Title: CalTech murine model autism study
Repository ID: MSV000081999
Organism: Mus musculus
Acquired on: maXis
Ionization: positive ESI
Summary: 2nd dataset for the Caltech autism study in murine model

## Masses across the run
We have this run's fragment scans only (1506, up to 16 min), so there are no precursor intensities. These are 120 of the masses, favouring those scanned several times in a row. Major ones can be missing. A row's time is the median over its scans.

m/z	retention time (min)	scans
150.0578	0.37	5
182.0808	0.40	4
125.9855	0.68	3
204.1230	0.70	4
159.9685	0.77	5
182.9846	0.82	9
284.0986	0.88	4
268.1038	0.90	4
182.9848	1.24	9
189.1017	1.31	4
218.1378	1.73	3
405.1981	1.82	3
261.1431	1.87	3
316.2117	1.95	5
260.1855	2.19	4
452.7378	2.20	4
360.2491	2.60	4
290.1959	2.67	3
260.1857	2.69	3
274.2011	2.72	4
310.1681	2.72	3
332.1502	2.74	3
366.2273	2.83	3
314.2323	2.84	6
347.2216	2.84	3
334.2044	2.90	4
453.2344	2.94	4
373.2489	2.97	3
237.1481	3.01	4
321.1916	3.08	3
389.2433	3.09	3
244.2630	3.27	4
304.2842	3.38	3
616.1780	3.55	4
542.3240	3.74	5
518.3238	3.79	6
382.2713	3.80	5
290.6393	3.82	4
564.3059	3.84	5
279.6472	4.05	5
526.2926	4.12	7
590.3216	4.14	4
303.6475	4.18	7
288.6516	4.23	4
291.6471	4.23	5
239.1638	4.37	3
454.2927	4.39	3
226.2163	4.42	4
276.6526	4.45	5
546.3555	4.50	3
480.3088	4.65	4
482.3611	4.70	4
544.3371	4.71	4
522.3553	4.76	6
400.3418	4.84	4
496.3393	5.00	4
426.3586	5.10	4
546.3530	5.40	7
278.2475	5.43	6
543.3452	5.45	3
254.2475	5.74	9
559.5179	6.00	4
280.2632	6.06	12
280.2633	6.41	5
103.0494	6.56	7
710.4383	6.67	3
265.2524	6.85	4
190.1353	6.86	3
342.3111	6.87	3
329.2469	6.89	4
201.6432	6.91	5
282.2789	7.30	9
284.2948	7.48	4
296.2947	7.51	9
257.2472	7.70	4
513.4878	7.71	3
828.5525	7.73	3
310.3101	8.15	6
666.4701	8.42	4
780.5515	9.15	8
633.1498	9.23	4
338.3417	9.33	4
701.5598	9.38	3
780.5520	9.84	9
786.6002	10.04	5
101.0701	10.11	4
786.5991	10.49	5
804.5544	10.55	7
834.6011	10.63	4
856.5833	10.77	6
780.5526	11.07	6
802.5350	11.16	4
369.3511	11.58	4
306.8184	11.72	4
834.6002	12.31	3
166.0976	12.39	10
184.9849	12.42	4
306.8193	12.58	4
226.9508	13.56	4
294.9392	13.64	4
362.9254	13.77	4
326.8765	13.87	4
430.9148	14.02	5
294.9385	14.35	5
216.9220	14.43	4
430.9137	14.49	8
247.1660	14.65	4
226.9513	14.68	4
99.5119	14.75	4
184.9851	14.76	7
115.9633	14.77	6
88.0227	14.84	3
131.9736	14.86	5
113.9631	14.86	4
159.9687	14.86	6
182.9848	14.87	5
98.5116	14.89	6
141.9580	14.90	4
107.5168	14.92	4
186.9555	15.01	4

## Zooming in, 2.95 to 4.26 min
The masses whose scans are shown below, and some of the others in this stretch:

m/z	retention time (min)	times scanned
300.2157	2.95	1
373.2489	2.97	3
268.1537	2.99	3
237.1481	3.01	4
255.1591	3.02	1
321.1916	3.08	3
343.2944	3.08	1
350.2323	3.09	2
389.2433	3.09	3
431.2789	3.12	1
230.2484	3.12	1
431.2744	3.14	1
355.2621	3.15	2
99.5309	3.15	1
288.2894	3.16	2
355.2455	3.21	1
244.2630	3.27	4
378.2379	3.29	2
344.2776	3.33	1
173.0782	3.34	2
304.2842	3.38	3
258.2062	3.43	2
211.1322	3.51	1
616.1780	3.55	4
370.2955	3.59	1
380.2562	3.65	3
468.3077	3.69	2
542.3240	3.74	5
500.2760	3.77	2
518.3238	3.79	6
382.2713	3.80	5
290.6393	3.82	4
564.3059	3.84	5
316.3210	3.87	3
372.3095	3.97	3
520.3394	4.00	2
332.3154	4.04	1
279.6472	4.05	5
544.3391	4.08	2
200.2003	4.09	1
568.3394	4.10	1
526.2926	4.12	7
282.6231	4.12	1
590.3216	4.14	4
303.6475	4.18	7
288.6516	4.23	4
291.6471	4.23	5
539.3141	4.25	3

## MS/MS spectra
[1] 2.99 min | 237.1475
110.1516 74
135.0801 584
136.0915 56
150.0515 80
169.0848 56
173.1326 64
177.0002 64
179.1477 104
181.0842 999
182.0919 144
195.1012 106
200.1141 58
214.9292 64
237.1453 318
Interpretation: The ion is C14H21O3+. This scan alone may not settle the call. Estimated probability 0.91.
Annotated peaks: 135.0801 = C9H11O+; 169.0848 = C9H13O3+ loss of C5H8; 173.1326 = C13H17+ loss of CH2O2 + H2O; 181.0842 = C10H13O3+ loss of C4H8; 195.1012 = C11H15O3+ loss of C3H6; 237.1453 = C14H21O3+ precursor

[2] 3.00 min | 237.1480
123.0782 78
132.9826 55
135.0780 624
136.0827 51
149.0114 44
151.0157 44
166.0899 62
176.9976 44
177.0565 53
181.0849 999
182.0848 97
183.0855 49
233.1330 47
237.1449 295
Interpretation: The ion is C14H21O3+. This scan alone may not settle the call. Estimated probability 0.91.
Annotated peaks: 181.0849 = C10H13O3+ loss of C4H8; 237.1449 = C14H21O3+ precursor

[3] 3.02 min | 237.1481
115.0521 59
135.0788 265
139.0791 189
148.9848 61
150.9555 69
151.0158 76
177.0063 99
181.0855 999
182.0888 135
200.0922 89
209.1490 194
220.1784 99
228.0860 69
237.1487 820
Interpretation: The ion is C14H21O3+. Estimated probability 0.93.
Annotated peaks: 181.0855 = C10H13O3+ loss of C4H8; 237.1487 = C14H21O3+ precursor

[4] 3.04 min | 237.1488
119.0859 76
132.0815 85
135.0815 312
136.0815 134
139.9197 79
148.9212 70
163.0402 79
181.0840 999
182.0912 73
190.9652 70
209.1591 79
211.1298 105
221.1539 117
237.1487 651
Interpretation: The ion is C14H21O3+. This scan alone may not settle the call. Some main peaks are unassigned, so the spectrum may be mixed.

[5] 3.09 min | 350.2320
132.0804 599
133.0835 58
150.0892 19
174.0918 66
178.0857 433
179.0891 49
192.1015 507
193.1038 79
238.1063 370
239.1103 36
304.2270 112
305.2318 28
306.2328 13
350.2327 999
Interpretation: C20H32NO4+; most likely C20H31NO4 as [M+H]+. No structure assigned. Estimated probability 0.98. Class: Carboxylic acids and derivatives.
Candidates for C20H31NO4 [M+H]+, with the chance of each: CCCCC(CC)COC(=O)CCNC(Cc1ccccc1)C(=O)O (in silico) (16%); none of these (84%)
Annotated peaks: 132.0804 = C9H10N+; 178.0857 = C10H12NO2+; 192.1015 = C11H14NO2+; 238.1063 = C12H16NO4+; 304.2270 = C19H30NO2+ loss of CH2O2; 350.2327 = C20H32NO4+ precursor

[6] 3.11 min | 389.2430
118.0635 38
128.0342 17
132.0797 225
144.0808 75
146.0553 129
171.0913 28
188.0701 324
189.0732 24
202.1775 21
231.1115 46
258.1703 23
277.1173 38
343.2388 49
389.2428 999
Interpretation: C22H33N2O4+; most likely C22H32N2O4 as [M+H]+. No structure assigned. Estimated probability 0.98. Class: Carboxylic acids and derivatives.
Candidates for C22H32N2O4 [M+H]+, with the chance of each: CCCCCCCCOC(=O)CCNC(Cc1c[nH]c2ccccc12)C(=O)O (in silico) (9%); CCCCC(CC)COC(=O)CCNC(Cc1c[nH]c2ccccc12)C(=O)O (in silico) (8%); none of these (83%)
Annotated peaks: 128.0342 = C5H6NO3+; 132.0797 = C9H10N+; 144.0808 = C10H10N+; 171.0913 = C11H11N2+; 188.0701 = C11H10NO2+; 231.1115 = C13H15N2O2+; 277.1173 = C14H17N2O4+; 389.2428 = C22H33N2O4+ precursor

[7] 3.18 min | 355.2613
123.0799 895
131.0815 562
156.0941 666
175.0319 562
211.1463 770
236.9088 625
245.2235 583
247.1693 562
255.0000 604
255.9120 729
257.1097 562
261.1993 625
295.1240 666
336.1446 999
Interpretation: Ion formula probably C24H35O2+. This scan alone may not settle the call. Some main peaks are unassigned, so the spectrum may be mixed.

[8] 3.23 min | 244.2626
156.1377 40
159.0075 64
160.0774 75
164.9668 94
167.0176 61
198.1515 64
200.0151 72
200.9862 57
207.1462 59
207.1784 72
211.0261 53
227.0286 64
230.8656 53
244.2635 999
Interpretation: Ion formula probably C15H34NO+. This scan alone may not settle the call.

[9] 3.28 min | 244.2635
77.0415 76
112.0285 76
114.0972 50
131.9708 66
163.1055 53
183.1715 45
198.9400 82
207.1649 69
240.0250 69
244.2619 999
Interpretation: Ion formula probably C15H34NO+.

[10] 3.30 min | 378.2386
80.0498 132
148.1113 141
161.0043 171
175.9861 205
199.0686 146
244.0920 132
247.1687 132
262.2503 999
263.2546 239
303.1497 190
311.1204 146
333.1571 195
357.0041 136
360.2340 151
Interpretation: Ion formula probably C20H32N3O4+. This scan alone may not settle the call. Some main peaks are unassigned, so the spectrum may be mixed.

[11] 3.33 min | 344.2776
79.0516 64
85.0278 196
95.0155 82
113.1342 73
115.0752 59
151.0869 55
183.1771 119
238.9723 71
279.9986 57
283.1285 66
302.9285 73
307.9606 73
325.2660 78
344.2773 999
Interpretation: The ion is C19H38NO4+. This scan alone may not settle the call.

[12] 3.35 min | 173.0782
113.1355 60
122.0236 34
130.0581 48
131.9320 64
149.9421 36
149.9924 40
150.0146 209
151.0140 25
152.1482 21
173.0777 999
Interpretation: Ion formula probably C6H14NaO4+. The call may need more than this one scan.

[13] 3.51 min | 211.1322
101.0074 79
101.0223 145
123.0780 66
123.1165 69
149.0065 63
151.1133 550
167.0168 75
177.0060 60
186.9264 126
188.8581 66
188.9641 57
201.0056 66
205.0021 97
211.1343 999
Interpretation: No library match. No confident formula. By mass alone: 123.1165 C9H15+, 101.0223 C4H5O3+.

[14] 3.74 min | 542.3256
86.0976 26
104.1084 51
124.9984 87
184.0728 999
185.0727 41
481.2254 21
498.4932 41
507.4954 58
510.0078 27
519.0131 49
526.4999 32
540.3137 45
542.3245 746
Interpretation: C28H49NO7P+; most likely C28H48NO7P as [M+H]+. No structure assigned. Estimated probability 0.74. Class: Glycerophospholipids. This scan alone may not settle the call.
Annotated peaks: 124.9984 = C2H6O4P+; 184.0728 = C5H15NO4P+; 542.3245 = C28H49NO7P+ precursor

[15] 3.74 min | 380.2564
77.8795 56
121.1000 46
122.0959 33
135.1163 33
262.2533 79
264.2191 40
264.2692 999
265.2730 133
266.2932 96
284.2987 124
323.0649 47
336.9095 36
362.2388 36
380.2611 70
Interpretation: The ion is C18H39NO5P+. Some main peaks are unassigned, so the spectrum may be mixed.

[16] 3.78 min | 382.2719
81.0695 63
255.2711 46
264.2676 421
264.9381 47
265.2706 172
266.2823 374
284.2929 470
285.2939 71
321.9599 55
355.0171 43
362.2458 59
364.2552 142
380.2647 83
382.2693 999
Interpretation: Ion formula probably C18H41NO5P+. This scan alone may not settle the call.

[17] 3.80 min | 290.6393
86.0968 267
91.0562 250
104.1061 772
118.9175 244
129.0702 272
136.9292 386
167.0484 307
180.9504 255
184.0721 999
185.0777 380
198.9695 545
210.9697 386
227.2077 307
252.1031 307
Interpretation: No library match. No confident formula. By mass alone: 86.0968 C5H12N+.

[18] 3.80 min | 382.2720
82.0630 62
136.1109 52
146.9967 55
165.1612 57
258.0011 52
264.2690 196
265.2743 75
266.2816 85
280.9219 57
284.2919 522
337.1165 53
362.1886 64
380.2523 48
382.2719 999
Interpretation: Ion formula probably C18H41NO5P+.

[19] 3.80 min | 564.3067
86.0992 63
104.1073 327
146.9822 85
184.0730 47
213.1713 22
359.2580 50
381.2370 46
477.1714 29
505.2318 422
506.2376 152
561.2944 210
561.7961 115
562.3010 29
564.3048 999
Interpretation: A weak lead: LPC 20:5, C28H48NO7P, [M+Na]+. Estimated probability 0.66.
Annotated peaks: 104.1073 = C5H14NO+; 359.2580 = C23H35O3+; 505.2318 = C25H39NaO7P+ loss of C3H9N

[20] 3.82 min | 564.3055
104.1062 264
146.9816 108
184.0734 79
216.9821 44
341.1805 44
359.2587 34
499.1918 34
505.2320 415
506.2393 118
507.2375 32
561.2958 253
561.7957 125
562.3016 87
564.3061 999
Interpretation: A weak lead: LPC 20:5, C28H48NO7P, [M+Na]+. Estimated probability 0.65.
Annotated peaks: 104.1062 = C5H14NO+; 146.9816 = C2H5NaO4P+; 505.2320 = C25H39NaO7P+ loss of C3H9N; 506.2393 = C25H40NaO7P+•

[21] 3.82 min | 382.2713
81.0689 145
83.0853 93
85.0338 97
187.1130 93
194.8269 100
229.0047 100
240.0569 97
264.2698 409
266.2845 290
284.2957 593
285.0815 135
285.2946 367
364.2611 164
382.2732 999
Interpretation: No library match. No confident formula. By mass alone: 83.0853 C6H11+, 81.0689 C6H9+.

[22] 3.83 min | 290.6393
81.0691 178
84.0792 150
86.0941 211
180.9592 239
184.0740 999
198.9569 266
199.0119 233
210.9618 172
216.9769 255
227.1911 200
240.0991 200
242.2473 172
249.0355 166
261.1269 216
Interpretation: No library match. No confident formula. By mass alone: 81.0691 C6H9+.

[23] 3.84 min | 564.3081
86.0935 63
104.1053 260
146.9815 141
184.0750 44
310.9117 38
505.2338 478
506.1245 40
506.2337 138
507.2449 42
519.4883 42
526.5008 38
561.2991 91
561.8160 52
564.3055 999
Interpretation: The ion is C28H48NNaO7P+. This ion alone may not settle the call.

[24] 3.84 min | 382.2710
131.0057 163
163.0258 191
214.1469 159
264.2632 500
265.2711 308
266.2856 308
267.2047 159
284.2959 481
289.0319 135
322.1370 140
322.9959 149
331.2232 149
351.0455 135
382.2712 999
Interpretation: Ion formula probably C18H41NO5P+.

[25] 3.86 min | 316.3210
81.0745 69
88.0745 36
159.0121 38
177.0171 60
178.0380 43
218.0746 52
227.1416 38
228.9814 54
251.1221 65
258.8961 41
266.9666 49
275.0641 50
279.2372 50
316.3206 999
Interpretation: Ion formula probably C19H42NO2+. This scan alone may not settle the call.

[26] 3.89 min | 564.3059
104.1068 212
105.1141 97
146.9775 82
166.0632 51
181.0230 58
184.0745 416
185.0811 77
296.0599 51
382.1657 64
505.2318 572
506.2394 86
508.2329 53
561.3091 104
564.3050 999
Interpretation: Probably LPC 20:5, C28H48NO7P, as [M+Na]+. Estimated probability 0.79.
Annotated peaks: 104.1068 = C5H14NO+; 181.0230 = C3H11NaO5P+; 505.2318 = C25H39NaO7P+ loss of C3H9N; 506.2394 = C25H40NaO7P+•; 564.3050 = C28H48NNaO7P+ precursor

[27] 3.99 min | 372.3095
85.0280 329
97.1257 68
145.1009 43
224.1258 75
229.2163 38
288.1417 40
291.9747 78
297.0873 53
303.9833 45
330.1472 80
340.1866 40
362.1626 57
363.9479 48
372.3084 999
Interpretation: The ion is C21H42NO4+. This scan alone may not settle the call.

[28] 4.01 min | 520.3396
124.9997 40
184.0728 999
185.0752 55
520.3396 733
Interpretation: C26H51NO7P+; most likely C26H50NO7P as [M+H]+. No structure assigned. Estimated probability 0.97. Class: Glycerophospholipids.
Annotated peaks: 184.0728 = C5H15NO4P+; 520.3396 = C26H51NO7P+ precursor

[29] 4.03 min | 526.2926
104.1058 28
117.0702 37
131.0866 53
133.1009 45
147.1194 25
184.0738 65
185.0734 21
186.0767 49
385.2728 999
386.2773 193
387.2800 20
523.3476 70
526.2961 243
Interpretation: The ion is C27H45NO7P+. This scan alone may not settle the call. Estimated probability 0.97.
Annotated peaks: 133.1009 = C10H13+; 385.2728 = C25H37O3+

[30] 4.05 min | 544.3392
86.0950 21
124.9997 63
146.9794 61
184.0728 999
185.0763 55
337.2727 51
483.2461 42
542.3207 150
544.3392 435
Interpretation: C28H51NO7P+; most likely C28H50NO7P as [M+H]+. No structure assigned. Estimated probability 0.95. Class: Glycerophospholipids.
Annotated peaks: 124.9997 = C2H6O4P+; 184.0728 = C5H15NO4P+; 337.2727 = C21H37O3+; 544.3392 = C28H51NO7P+ precursor

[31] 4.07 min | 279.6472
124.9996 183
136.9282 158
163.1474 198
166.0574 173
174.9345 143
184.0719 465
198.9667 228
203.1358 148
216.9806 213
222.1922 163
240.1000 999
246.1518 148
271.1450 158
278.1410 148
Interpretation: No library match. No confident formula.

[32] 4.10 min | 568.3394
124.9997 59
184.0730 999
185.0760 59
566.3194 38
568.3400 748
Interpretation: Probably LPC 22:6, C30H50NO7P, as [M+H]+. Estimated probability 0.87.
Annotated peaks: 124.9997 = C2H6O4P+; 184.0730 = C5H15NO4P+; 568.3400 = C30H51NO7P+ precursor

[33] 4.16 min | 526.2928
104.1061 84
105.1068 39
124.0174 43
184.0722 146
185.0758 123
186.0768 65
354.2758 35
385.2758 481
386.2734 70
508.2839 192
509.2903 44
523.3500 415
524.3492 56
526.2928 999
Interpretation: The ion is C27H45NO7P+. This scan alone may not settle the call.

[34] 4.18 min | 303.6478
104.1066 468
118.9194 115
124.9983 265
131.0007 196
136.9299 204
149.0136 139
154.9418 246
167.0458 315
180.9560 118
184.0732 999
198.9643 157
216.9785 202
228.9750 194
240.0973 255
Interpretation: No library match. No confident formula.

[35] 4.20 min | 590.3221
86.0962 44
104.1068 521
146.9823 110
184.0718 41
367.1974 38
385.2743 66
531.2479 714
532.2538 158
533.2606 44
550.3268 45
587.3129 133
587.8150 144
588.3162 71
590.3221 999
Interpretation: Appears at about the same time as scan 32, and the two masses fit one molecule, C30H50NO7P, as [M+H]+ there and [M+Na]+ here. Probably LPC 22:6, C30H50NO7P, as [M+Na]+. Estimated probability 0.89.
Annotated peaks: 86.0962 = C5H12N+; 104.1068 = C5H14NO+; 531.2479 = C27H41NaO7P+ loss of C3H9N; 533.2606 = C27H43NaO7P+ loss of C3H7N; 590.3221 = C30H50NNaO7P+ precursor

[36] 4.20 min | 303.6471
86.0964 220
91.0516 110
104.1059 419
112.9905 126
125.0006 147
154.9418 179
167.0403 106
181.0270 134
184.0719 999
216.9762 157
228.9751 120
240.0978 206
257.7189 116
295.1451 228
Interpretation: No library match. No confident formula. By mass alone: 86.0964 C5H12N+.

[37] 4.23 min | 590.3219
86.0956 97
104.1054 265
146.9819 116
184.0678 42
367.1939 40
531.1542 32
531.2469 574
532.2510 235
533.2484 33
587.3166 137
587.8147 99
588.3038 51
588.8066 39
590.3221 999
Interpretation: Elutes with scan 32, and the two masses fit one molecule, C30H50NO7P, as [M+H]+ there and [M+Na]+ here. A weak lead: LPC 22:6, C30H50NO7P, [M+Na]+. This scan alone may not settle the call. Estimated probability 0.58.
Annotated peaks: 86.0956 = C5H12N+; 146.9819 = C2H5NaO4P+; 531.2469 = C27H41NaO7P+ loss of C3H9N; 590.3221 = C30H50NNaO7P+ precursor

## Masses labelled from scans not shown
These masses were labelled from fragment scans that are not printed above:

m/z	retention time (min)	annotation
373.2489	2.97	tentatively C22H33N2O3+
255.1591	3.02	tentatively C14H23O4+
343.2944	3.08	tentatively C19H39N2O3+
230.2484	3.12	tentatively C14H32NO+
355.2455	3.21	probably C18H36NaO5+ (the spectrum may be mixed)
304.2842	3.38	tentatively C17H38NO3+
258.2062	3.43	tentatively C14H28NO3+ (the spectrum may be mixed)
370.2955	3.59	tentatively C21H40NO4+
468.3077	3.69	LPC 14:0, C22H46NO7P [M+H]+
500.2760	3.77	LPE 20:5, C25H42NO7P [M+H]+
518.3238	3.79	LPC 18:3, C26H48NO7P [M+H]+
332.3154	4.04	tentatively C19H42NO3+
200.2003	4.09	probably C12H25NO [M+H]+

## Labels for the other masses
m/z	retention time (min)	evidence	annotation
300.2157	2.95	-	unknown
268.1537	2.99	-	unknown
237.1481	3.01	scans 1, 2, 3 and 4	probably C14H21O3+
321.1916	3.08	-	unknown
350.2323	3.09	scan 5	probably C20H31NO4 [M+H]+
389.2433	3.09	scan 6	probably C22H32N2O4 [M+H]+
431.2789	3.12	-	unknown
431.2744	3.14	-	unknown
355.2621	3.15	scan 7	tentatively C24H35O2+ (the spectrum may be mixed)
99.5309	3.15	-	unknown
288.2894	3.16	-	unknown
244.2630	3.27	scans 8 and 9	tentatively C15H34NO+
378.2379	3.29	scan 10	tentatively C20H32N3O4+ (the spectrum may be mixed)
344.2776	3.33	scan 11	probably C19H38NO4+
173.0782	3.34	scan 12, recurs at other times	tentatively C6H14NaO4+ (perhaps background, or a peak's tail)
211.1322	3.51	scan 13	unknown
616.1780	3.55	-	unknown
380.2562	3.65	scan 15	probably C18H39NO5P+ (the spectrum may be mixed)
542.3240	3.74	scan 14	probably C28H48NO7P [M+H]+
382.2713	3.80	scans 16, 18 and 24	tentatively C18H41NO5P+
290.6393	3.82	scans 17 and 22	unknown
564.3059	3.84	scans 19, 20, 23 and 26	likely LPC 20:5, C28H48NO7P [M+Na]+
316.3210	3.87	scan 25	tentatively C19H42NO2+
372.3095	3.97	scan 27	probably C21H42NO4+
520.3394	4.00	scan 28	probably C26H50NO7P [M+H]+
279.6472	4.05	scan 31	unknown
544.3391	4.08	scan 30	probably C28H50NO7P [M+H]+
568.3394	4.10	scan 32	likely LPC 22:6, C30H50NO7P [M+H]+
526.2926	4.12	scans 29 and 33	probably C27H45NO7P+
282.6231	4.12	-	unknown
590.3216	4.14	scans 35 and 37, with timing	probably [M+Na]+ of the molecule that gives 568.3394 (likely LPC 22:6)
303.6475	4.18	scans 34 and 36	unknown
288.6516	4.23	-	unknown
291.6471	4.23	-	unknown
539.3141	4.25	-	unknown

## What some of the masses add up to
- At 4.10 min, 2 masses probably come from one molecule, likely LPC 22:6 (C30H50NO7P): 568.3394 [M+H]+ and 590.3216 [M+Na]+.